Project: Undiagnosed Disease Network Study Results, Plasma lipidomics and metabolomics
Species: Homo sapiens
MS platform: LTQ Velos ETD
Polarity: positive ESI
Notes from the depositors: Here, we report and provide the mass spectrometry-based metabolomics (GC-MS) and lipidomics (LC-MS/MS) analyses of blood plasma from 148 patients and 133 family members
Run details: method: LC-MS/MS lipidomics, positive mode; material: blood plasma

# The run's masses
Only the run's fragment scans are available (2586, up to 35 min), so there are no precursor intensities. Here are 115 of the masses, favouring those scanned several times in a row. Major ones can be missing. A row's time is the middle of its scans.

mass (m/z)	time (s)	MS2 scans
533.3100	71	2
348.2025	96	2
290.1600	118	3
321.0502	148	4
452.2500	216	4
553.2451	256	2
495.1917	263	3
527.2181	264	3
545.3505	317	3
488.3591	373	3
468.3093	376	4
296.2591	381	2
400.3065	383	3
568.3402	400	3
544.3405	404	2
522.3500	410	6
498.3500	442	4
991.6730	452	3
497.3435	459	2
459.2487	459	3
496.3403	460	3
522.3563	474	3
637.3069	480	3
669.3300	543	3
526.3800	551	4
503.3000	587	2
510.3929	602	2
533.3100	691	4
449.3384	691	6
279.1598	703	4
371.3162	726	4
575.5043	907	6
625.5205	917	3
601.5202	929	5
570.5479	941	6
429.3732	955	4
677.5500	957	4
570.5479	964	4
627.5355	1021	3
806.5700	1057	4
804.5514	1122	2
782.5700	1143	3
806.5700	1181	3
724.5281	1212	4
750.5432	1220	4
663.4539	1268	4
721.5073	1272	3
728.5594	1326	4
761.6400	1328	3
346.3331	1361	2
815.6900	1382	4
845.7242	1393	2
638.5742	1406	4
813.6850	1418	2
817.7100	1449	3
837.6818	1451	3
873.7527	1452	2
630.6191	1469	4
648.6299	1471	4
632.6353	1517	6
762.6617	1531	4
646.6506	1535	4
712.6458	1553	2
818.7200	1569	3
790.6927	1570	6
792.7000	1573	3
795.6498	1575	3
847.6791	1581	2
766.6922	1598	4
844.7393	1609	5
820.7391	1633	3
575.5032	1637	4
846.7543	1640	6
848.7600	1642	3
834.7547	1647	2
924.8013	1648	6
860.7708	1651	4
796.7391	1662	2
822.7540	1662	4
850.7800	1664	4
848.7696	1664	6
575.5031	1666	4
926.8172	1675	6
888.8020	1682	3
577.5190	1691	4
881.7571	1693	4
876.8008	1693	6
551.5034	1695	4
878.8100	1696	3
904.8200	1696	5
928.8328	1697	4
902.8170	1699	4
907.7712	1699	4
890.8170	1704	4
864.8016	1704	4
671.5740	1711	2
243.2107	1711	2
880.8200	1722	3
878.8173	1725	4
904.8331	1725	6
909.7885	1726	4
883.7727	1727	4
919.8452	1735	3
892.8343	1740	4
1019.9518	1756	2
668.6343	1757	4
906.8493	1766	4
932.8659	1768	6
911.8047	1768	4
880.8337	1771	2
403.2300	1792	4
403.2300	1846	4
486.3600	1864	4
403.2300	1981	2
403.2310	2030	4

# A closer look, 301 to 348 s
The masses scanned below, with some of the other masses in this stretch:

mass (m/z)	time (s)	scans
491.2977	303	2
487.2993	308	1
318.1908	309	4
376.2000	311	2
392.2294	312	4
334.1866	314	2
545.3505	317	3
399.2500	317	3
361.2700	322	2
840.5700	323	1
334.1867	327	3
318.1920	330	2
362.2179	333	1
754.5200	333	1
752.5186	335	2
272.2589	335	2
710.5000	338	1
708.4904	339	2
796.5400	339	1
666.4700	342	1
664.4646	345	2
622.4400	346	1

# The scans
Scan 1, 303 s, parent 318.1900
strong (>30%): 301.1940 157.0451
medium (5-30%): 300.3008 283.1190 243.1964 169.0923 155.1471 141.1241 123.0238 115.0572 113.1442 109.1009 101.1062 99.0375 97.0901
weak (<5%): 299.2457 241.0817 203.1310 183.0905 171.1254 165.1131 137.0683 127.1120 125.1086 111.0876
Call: Composition C15H28NO6+; not identified further. This scan alone may not settle the call. Some main peaks are unassigned, so the spectrum may be mixed.

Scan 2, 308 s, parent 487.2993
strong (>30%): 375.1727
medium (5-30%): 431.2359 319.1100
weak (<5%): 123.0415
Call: Tentatively CC(C)(C)c1cc2c(c(C(C)(C)C)c1)OP(=O)(O)Oc1c(cc(C(C)(C)C)cc1C(C)(C)C)C2 (C29H43O4P, [M+H]+). Confidence 0.52. Class: Organic phosphoric acids and derivatives.
Fragment ions: 319.1100 C17H20O4P+; 375.1727 C21H28O4P+; 431.2359 C25H36O4P+
Structure candidates for C29H43O4P [M+H]+, most likely first: CC(C)(C)c1cc2c(c(C(C)(C)C)c1)OP(=O)(O)Oc1c(cc(C(C)(C)C)cc1C(C)(C)C)C2 0.52; CC(C)(C)c1ccc2c(C(C)(C)C)c1Cc1c(C(C)(C)C)ccc(c1C(C)(C)C)OP(=O)(O)O2 0.04; COP1(=O)Oc2c(cc(C(C)(C)C)cc2C(C)(C)C)-c2cc(C(C)(C)C)cc(C(C)(C)C)c2O1 0.04; CC(C)(C)c1cc2c(c(C(C)(C)C)c1)Cc1c(cc(C(C)(C)C)cc1C(C)(C)C)OP(=O)(O)O2 0.04; not listed 0.36

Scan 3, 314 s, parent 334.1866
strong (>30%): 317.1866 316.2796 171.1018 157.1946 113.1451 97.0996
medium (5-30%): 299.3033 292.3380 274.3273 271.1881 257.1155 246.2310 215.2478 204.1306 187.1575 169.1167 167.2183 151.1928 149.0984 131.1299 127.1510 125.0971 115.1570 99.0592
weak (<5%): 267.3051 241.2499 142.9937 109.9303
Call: Composition C15H28NO7+; not identified further. This scan alone may not settle the call. Some main peaks are unassigned, so the spectrum may be mixed.

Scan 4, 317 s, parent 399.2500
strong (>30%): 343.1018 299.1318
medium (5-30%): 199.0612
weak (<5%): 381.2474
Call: Composition C18H40O7P+; not identified further. This scan alone may not settle the call. Some main peaks are unassigned, so the spectrum may be mixed.

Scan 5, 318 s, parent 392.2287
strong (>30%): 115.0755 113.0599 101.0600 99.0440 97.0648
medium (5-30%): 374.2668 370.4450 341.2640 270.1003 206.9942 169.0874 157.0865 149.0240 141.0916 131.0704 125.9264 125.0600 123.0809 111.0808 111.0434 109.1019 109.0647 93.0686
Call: Best ion formula, uncertain: C18H34NO8+. Confidence 0.64.
Fragment ions: 97.0648 C6H9O+; 99.0440 C5H7O2+; 101.0600 C5H9O2+; 109.0647 C7H9O+; 109.1019 C8H13+; 111.0434 C6H7O2+; 111.0808 C7H11O+; 113.0599 C6H9O2+; 115.0755 C6H11O2+; 123.0809 C8H11O+; 125.0600 C7H9O2+; 131.0704 C6H11O3+; 141.0916 C8H13O2+; 149.0240 C8H5O3+; 157.0865 C8H13O3+

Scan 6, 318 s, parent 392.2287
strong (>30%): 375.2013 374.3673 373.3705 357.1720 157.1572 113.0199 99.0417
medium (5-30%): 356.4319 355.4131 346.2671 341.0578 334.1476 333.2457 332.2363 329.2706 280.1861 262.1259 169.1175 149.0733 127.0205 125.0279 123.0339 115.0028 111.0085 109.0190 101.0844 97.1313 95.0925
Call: Best ion formula, uncertain: C18H34NO8+. This scan alone may not settle the call. Some main peaks are unassigned, so the spectrum may be mixed.

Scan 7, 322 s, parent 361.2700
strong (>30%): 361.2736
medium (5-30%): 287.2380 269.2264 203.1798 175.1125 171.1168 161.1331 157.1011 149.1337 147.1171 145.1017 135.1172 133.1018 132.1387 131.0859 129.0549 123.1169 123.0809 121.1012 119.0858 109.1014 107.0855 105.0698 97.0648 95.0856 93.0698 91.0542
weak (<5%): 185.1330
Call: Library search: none. Candidate ion formulas, none certain: C18H37N2O5+ 0.31. Low-mass fragments fit 161.1331 C12H17+, 157.1011 C12H13+, 147.1171 C11H15+, 145.1017 C11H13+, 135.1172 C10H15+, 133.1018 C10H13+, 132.1387 C7H18NO+, 131.0859 C10H11+, 129.0549 C6H9O3+, 123.1169 C9H15+, 123.0809 C8H11O+, 121.1012 C9H13+, 119.0858 C9H11+, 109.1014 C8H13+, 107.0855 C8H11+, 105.0698 C8H9+, 95.0856 C7H11+, 93.0698 C7H9+, 91.0542 C7H7+. Commonly read as 91.0542 (benzyl or tropylium), though other structures fit.

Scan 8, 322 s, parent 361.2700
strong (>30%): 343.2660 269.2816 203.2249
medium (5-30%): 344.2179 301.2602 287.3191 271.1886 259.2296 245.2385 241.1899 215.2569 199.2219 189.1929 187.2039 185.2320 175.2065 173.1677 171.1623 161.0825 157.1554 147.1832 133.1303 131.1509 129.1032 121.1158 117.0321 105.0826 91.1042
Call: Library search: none. Formula: undetermined. Low-mass fragments fit 161.0825 C8H9N4+, 129.1032 C6H13N2O+.

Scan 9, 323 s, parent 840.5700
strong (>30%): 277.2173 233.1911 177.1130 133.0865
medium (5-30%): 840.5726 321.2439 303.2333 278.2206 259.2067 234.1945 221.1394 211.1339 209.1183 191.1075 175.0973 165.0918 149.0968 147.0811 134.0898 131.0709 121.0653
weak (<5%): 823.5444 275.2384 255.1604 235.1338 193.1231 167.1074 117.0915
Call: C42H82NO15+; most likely C42H78O15 as [M+NH4]+. No structure assigned. Confidence 0.89.
Fragment ions: 121.0653 C8H9O+; 131.0709 C6H11O3+; 133.0865 C6H13O3+; 147.0811 C10H11O+; 149.0968 C10H13O+; 165.0918 C10H13O2+; 167.1074 C10H15O2+; 175.0973 C8H15O4+; 177.1130 C8H17O4+; 191.1075 C12H15O2+; 193.1231 C12H17O2+; 209.1183 C12H17O3+; 211.1339 C12H19O3+; 221.1394 C10H21O5+; 233.1911 C16H25O+; 235.1338 C14H19O3+; 259.2067 C18H27O+; 275.2384 C19H31O+; 277.2173 C18H29O2+; 303.2333 C20H31O2+; 321.2439 C20H33O3+; 840.5726 C42H82NO15+ (precursor)
Structure candidates for C42H78O15 [M+NH4]+, most likely first: Triton X-100.14, CC(C)(C)CC(C)(C)c1ccc(OCCOCCOCCOCCOCCOCCOCCOCCOCCOCCOCCOCCOCCOCCO)cc1 0.45; CCCCCCCCc1ccc(OCCOCCOCCOCCOCCOCCOCCOCCOCCOCCOCCOCCOCCOCCO)cc1 0.15; not listed 0.40

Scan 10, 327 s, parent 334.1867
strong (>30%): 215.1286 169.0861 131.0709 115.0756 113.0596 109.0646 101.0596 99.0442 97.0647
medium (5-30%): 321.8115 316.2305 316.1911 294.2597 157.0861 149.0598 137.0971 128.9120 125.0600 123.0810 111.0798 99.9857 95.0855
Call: C15H28NO7+; most likely C15H24O7 as [M+NH4]+. No structure assigned. This scan alone may not settle the call. Confidence 0.75.
Fragment ions: 95.0855 C7H11+; 97.0647 C6H9O+; 99.0442 C5H7O2+; 101.0596 C5H9O2+; 109.0646 C7H9O+; 111.0798 C7H11O+; 113.0596 C6H9O2+; 115.0756 C6H11O2+; 123.0810 C8H11O+; 125.0600 C7H9O2+; 131.0709 C6H11O3+; 137.0971 C9H13O+; 149.0598 C9H9O2+; 157.0861 C8H13O3+; 169.0861 C9H13O3+; 215.1286 C11H19O4+

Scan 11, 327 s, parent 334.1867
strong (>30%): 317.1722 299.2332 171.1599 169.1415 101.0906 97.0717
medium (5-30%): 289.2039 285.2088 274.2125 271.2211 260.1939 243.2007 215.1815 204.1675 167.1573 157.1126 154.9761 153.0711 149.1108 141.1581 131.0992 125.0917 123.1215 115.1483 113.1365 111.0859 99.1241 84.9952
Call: Best ion formula, uncertain: C15H28NO7+. This scan alone may not settle the call. Some main peaks are unassigned, so the spectrum may be mixed.

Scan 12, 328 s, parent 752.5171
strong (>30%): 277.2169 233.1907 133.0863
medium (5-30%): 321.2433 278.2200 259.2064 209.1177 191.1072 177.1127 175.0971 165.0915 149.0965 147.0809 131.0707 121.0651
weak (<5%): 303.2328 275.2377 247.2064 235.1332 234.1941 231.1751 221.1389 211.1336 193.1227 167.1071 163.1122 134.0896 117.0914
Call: [M+NH4]+ of C38H70O13; a weak lead is CC(C)(C)CC(C)(C)c1ccc(OCCOCCOCCOCCOCCOCCOCCOCCOCCOCCOCCOCCO)cc1 or something close to it. Confidence 0.51.
Fragment ions: 121.0651 C8H9O+; 131.0707 C6H11O3+; 133.0863 C6H13O3+; 147.0809 C10H11O+; 149.0965 C10H13O+; 165.0915 C10H13O2+; 175.0971 C8H15O4+; 177.1127 C8H17O4+; 191.1072 C12H15O2+; 209.1177 C12H17O3+; 233.1907 C16H25O+; 259.2064 C18H27O+; 275.2377 C19H31O+; 277.2169 C18H29O2+; 321.2433 C20H33O3+
Structure candidates for C38H70O13 [M+NH4]+, most likely first: CC(C)(C)CC(C)(C)c1ccc(OCCOCCOCCOCCOCCOCCOCCOCCOCCOCCOCCOCCO)cc1 0.42; CCCCCCCCc1ccc(OCCOCCOCCOCCOCCOCCOCCOCCOCCOCCOCCOCCO)cc1 0.17; not listed 0.41

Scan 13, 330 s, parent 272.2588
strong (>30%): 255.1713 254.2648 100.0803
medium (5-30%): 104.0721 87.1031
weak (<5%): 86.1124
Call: Composition C16H34NO2+; not identified further.

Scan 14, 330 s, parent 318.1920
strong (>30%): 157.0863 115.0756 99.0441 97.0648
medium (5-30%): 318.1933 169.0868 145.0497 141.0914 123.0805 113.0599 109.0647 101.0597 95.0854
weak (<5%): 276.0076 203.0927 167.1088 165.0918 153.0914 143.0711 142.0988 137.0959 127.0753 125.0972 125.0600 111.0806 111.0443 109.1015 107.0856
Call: C15H28NO6+; most likely C15H24O6 as [M+NH4]+. No structure assigned. Confidence 0.87.
Fragment ions: 95.0854 C7H11+; 97.0648 C6H9O+; 99.0441 C5H7O2+; 101.0597 C5H9O2+; 109.0647 C7H9O+; 109.1015 C8H13+; 111.0443 C6H7O2+; 111.0806 C7H11O+; 113.0599 C6H9O2+; 115.0756 C6H11O2+; 123.0805 C8H11O+; 125.0600 C7H9O2+; 127.0753 C7H11O2+; 141.0914 C8H13O2+; 145.0497 C6H9O4+; 157.0863 C8H13O3+; 169.0868 C9H13O3+; 318.1933 C15H28NO6+ (precursor)
Structure candidates for C15H24O6 [M+NH4]+, most likely first: CC=COC1C(C2COC(C)(C)O2)OC2OC(C)(C)OC21 0.11; not listed 0.89

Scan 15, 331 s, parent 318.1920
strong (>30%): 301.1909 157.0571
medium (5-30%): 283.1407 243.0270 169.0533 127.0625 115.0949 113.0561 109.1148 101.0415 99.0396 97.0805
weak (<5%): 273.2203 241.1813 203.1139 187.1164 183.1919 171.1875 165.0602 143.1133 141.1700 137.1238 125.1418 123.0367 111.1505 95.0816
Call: Composition C15H28NO6+; not identified further. This scan alone may not settle the call.

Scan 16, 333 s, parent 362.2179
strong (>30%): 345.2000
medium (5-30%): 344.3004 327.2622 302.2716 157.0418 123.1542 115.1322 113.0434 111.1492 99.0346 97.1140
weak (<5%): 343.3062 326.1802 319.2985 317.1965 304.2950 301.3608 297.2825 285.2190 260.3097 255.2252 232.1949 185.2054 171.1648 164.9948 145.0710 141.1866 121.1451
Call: Composition C17H32NO7+; not identified further. This scan alone may not settle the call. Some main peaks are unassigned, so the spectrum may be mixed.

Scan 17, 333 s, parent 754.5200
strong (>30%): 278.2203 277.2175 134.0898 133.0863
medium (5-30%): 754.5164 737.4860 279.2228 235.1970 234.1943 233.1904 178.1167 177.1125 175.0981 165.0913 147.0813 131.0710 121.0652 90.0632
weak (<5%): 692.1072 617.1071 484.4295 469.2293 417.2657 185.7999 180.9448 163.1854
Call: Best ion formula, uncertain: C38H74NO13+. The selected precursor is its M+2 isotope peak. Confidence 0.58.

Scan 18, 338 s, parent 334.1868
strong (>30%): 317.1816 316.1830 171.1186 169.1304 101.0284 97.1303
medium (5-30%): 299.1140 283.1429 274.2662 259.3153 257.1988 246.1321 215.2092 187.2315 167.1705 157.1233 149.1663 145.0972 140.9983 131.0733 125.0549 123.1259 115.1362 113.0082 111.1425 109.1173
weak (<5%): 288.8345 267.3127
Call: Composition C15H28NO7+; not identified further. This scan alone may not settle the call. Some main peaks are unassigned, so the spectrum may be mixed.

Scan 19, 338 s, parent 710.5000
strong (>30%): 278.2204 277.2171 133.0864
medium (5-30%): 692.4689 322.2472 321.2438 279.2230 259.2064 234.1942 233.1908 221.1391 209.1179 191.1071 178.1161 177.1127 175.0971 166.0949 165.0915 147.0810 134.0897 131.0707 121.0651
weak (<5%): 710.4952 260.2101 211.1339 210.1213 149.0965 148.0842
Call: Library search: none. Formula: undetermined. Low-mass fragments fit 133.0864 C6H13O3+, 131.0707 C6H11O3+, 121.0651 C8H9O+. Commonly read as 133.0864 (polyethylene glycol unit), though other structures fit.

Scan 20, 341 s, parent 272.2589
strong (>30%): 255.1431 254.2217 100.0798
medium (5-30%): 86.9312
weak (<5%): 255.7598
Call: Composition C16H34NO2+; not identified further.

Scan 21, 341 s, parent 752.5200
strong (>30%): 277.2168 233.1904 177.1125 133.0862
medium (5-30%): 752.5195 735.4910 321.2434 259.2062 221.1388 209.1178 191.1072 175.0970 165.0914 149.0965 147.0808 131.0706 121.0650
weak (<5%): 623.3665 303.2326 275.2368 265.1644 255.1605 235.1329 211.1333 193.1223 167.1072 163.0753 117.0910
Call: [M+NH4]+ of C38H70O13; a weak lead is CC(C)(C)CC(C)(C)c1ccc(OCCOCCOCCOCCOCCOCCOCCOCCOCCOCCOCCOCCO)cc1 or something close to it. Confidence 0.51.
Fragment ions: 121.0650 C8H9O+; 131.0706 C6H11O3+; 133.0862 C6H13O3+; 147.0808 C10H11O+; 149.0965 C10H13O+; 165.0914 C10H13O2+; 175.0970 C8H15O4+; 177.1125 C8H17O4+; 191.1072 C12H15O2+; 209.1178 C12H17O3+; 211.1333 C12H19O3+; 221.1388 C10H21O5+; 233.1904 C16H25O+; 259.2062 C18H27O+; 277.2168 C18H29O2+; 303.2326 C20H31O2+; 321.2434 C20H33O3+; 735.4910 C38H71O13+; 752.5195 C38H74NO13+ (precursor)
Structure candidates for C38H70O13 [M+NH4]+, most likely first: CC(C)(C)CC(C)(C)c1ccc(OCCOCCOCCOCCOCCOCCOCCOCCOCCOCCOCCOCCO)cc1 0.42; CCCCCCCCc1ccc(OCCOCCOCCOCCOCCOCCOCCOCCOCCOCCOCCOCCO)cc1 0.17; not listed 0.41

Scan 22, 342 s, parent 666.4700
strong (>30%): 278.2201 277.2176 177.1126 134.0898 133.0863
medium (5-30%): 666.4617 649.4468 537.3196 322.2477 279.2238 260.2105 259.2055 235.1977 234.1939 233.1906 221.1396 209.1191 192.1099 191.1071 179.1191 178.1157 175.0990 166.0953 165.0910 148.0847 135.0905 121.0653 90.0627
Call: C34H66NO11+; most likely C34H62O11 as [M+NH4]+. No structure assigned. The selected precursor is its M+2 isotope peak. Confidence 0.83.

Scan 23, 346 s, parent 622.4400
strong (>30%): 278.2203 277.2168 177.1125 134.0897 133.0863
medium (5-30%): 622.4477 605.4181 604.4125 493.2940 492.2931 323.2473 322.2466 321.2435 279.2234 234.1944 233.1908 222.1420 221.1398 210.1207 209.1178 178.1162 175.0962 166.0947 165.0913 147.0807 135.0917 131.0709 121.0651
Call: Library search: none. Formula: undetermined. Low-mass fragments fit 133.0863 C6H13O3+, 131.0709 C6H11O3+, 121.0651 C8H9O+. Commonly read as 133.0863 (polyethylene glycol unit), though other structures fit.

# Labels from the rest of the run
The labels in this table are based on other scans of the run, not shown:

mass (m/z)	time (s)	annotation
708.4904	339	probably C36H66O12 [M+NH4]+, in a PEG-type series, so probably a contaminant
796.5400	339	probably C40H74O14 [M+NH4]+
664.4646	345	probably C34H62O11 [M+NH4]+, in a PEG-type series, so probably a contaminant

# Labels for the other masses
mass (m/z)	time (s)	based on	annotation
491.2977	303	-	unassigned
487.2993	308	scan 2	tentatively CC(C)(C)c1cc2c(c(C(C)(C)C)c1)OP(=O)(O)Oc1c(cc(C(C)(C)C)cc1C(C)(C)C)C2, C29H43O4P [M+H]+, usually a lab contaminant
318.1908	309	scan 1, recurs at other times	probably C15H28NO6+ (the spectrum may be mixed) (perhaps background, or a peak's tail)
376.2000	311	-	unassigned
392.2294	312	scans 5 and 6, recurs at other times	tentatively C18H34NO8+ (perhaps background, or a peak's tail)
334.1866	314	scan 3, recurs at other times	probably C15H28NO7+ (the spectrum may be mixed) (perhaps background, or a peak's tail)
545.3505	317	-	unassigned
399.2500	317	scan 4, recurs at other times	probably C18H40O7P+ (the spectrum may be mixed) (perhaps background, or a peak's tail)
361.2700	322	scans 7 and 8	unassigned
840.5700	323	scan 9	probably C42H78O15 [M+NH4]+
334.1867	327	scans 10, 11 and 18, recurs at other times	probably C15H24O7 [M+NH4]+ (perhaps background, or a peak's tail)
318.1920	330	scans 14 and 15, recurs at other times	probably C15H24O6 [M+NH4]+ (perhaps background, or a peak's tail)
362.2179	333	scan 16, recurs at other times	probably C17H32NO7+ (the spectrum may be mixed) (perhaps background, or a peak's tail)
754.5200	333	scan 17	perhaps an isotope peak of C38H74NO13+
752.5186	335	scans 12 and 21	tentatively CC(C)(C)CC(C)(C)c1ccc(OCCOCCOCCOCCOCCOCCOCCOCCOCCOCCOCCOCCO)cc1 or an isomer, C38H70O13 [M+NH4]+, usually a lab contaminant
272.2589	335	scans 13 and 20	probably C16H34NO2+
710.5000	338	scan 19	unassigned
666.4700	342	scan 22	perhaps an isotope peak of C34H66NO11+
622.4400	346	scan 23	unassigned